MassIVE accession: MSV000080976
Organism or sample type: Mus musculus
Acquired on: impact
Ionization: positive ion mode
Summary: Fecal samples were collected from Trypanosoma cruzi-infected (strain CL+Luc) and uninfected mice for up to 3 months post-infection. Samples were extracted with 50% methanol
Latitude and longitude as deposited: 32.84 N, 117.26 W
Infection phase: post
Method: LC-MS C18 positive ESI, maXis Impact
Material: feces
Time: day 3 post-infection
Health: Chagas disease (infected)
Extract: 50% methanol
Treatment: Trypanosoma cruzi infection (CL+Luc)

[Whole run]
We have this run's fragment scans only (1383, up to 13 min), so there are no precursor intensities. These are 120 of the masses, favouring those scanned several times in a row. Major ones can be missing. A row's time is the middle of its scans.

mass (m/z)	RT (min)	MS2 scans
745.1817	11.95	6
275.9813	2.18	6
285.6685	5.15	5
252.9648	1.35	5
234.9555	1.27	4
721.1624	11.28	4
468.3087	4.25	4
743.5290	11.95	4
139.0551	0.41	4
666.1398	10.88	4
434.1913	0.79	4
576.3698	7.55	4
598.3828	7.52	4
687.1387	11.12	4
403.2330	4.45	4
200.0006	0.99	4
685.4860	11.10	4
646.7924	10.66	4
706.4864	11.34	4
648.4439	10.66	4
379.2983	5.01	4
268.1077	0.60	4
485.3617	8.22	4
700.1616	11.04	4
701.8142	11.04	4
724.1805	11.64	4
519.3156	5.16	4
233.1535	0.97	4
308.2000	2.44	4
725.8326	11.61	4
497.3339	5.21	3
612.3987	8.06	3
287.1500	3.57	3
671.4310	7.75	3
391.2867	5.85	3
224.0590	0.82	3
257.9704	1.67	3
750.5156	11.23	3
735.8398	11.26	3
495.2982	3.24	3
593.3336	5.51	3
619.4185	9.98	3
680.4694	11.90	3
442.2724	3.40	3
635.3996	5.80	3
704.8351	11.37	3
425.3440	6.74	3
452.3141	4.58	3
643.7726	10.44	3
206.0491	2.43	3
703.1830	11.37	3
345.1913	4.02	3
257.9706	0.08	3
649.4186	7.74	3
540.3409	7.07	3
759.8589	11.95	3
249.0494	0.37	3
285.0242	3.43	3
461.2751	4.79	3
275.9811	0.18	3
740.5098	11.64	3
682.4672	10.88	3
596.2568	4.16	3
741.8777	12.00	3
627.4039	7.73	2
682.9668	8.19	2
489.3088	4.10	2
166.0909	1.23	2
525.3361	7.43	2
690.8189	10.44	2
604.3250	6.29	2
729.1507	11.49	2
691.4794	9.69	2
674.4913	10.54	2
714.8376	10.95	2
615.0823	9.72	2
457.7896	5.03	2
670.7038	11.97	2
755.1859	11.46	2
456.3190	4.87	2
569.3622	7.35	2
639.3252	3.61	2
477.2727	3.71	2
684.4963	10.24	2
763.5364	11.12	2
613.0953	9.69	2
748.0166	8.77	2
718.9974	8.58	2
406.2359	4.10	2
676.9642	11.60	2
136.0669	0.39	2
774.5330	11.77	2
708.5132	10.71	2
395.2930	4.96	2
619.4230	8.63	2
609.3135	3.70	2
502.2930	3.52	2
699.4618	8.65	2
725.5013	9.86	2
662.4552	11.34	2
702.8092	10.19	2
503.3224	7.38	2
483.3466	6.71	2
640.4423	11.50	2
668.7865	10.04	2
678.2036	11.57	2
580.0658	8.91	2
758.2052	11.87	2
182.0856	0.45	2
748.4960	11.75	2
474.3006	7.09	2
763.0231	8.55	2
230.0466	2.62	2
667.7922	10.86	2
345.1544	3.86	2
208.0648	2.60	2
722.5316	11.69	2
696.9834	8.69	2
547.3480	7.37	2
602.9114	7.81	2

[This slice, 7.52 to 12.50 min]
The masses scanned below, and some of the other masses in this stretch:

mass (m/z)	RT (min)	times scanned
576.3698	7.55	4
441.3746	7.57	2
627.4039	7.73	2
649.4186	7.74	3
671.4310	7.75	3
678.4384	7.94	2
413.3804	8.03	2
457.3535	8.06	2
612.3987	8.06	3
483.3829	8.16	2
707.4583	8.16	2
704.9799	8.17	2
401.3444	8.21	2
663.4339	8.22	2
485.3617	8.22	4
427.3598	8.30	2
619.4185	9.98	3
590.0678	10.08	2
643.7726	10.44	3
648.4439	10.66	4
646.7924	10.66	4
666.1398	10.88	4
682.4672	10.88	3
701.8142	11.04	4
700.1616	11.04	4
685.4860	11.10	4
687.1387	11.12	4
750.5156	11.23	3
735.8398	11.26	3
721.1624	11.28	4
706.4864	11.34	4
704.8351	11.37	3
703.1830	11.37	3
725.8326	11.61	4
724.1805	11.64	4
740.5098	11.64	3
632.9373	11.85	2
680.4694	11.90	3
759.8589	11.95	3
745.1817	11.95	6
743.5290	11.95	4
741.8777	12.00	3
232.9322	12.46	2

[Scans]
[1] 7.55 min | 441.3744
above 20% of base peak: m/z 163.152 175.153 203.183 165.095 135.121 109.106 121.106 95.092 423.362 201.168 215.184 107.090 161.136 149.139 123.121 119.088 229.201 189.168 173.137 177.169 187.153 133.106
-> Neutral losses: H2O to 423.362. The ion is C30H49O2+. Much of the strong signal is not assigned to this ion.

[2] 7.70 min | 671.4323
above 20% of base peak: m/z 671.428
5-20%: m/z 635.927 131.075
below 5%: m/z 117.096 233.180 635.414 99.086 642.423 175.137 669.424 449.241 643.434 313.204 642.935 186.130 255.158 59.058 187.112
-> Neutral losses: CO to 643.434, 2 H2O to 635.414.

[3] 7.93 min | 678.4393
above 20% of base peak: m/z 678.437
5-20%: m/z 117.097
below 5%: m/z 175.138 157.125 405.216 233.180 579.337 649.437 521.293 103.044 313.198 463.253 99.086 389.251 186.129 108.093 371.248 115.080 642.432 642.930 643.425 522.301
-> Small ions: 157.125 C9H17O2+.

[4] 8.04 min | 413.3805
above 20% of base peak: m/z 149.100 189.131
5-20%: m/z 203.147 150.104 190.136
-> Tentative composition C29H49O+. This scan alone may not settle the call. Much of the strong signal is not assigned to this ion.

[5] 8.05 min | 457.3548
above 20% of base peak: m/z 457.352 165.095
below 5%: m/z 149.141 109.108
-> Tentative composition C26H49O6+. This scan alone may not settle the call.

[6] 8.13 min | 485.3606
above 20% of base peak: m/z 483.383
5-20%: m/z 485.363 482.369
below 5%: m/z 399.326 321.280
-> Tentative composition C29H50NaO4+. Another ion of the same compound would help confirm this. Much of the strong signal is not assigned to this ion.

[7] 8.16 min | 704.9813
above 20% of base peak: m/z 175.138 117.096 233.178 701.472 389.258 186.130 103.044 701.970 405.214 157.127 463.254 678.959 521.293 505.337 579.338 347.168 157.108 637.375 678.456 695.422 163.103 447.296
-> Formula candidates: C18H21BrF2KN4O16+, score 1.00. Top candidate: [M+K]+ of C18H21BrF2N4O16. If C18H21BrF2KN4O16+: fragments: 678.959 C16H19BrF2KN4O16+, 157.108 C6H13N4O+.

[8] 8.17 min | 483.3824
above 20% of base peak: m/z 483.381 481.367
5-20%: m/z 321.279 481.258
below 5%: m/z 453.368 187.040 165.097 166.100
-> Tentative composition C30H52NaO3+. This scan alone may not settle the call.

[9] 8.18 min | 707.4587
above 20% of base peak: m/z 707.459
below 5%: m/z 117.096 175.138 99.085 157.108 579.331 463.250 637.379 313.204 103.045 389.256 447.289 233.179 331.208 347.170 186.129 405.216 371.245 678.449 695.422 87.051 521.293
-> Tentative composition C34H68NaO13+. This scan alone may not settle the call.

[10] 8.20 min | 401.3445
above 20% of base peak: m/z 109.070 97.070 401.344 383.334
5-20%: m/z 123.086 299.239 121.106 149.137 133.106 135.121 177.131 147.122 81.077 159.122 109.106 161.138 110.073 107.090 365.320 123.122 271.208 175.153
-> Neutral losses: H2O to 383.334. Assigned product ions: 383.334 C27H43O+, 365.320 C27H41+, 299.239 C21H31O+, 271.208 C19H27O+. Ion C27H45O2+, likely [M+H]+ of C27H44O2; structure open. Much of the strong signal is not assigned to this ion.

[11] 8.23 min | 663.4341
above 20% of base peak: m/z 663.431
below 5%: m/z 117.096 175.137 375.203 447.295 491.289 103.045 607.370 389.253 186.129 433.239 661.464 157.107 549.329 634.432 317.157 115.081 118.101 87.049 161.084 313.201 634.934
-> Neutral losses: C4H8 to 607.370.

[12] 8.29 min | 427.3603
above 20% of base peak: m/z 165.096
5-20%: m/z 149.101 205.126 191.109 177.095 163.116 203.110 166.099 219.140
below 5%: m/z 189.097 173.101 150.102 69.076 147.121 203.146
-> The ion is C29H47O2+. This scan alone may not settle the call. Much of the strong signal is not assigned to this ion.

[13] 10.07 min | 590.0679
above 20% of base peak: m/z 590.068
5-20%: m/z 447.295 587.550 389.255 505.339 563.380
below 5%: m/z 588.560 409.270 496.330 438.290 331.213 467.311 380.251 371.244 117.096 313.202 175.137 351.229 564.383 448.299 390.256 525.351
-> Reads as inorganic or metal-containing ion. This scan alone may not settle the call.

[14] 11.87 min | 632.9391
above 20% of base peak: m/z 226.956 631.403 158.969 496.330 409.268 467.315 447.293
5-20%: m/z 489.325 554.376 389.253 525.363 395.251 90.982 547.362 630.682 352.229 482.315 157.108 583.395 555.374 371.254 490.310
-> Reads as inorganic or metal-containing ion. This scan alone may not settle the call.

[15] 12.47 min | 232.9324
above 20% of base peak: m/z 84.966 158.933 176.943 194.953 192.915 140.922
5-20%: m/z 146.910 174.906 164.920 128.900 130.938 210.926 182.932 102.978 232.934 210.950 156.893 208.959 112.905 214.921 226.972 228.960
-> Reads as inorganic or metal-containing ion.

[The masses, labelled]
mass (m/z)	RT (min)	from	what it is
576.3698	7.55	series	probably a PEG-type polymer or detergent, one of a series with steps of C2H4O
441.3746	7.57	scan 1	probably C30H49O2+ (the spectrum may be mixed)
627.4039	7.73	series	probably a PEG-type polymer or detergent, one of a series with steps of C2H4O
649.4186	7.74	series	probably a PEG-type polymer or detergent, one of a series with steps of C2H4O
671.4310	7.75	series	probably a PEG-type polymer or detergent, one of a series with steps of C2H4O
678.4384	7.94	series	probably a PEG-type polymer or detergent, one of a series with steps of C2H4O
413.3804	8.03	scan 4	tentatively C29H49O+ (the spectrum may be mixed)
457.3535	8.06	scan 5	tentatively C26H49O6+
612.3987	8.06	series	probably a PEG-type polymer or detergent, one of a series with steps of C2H4O
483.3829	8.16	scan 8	tentatively C30H52NaO3+
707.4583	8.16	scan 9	tentatively C34H68NaO13+
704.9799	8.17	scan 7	unknown
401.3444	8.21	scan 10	probably C27H44O2 [M+H]+ (the spectrum may be mixed)
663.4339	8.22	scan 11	unknown
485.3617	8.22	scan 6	tentatively C29H50NaO4+ (the spectrum may be mixed)
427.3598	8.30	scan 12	probably C29H47O2+ (the spectrum may be mixed)
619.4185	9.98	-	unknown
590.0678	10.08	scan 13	probably an inorganic or metal-containing ion
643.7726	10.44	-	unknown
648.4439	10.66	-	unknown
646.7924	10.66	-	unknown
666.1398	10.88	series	probably a PEG-type polymer or detergent, one of a series with steps of C2H4O
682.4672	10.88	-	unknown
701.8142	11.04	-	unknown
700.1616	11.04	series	probably a PEG-type polymer or detergent, one of a series with steps of C2H4O
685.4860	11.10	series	probably a PEG-type polymer or detergent, one of a series with steps of C2H4O
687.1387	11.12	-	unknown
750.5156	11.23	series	probably a PEG-type polymer or detergent, one of a series with steps of C2H4O
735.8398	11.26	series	probably a PEG-type polymer or detergent, one of a series with steps of C2H4O
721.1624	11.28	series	probably a PEG-type polymer or detergent, one of a series with steps of C2H4O
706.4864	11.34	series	probably a PEG-type polymer or detergent, one of a series with steps of C2H4O
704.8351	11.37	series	probably a PEG-type polymer or detergent, one of a series with steps of C2H4O
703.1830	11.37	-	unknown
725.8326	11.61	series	probably a PEG-type polymer or detergent, one of a series with steps of C2H4O
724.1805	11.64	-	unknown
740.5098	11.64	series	probably a PEG-type polymer or detergent, one of a series with steps of C2H4O
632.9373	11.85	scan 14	probably an inorganic or metal-containing ion
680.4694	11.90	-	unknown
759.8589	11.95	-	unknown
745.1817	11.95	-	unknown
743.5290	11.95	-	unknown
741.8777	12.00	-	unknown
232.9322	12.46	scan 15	probably an inorganic or metal-containing ion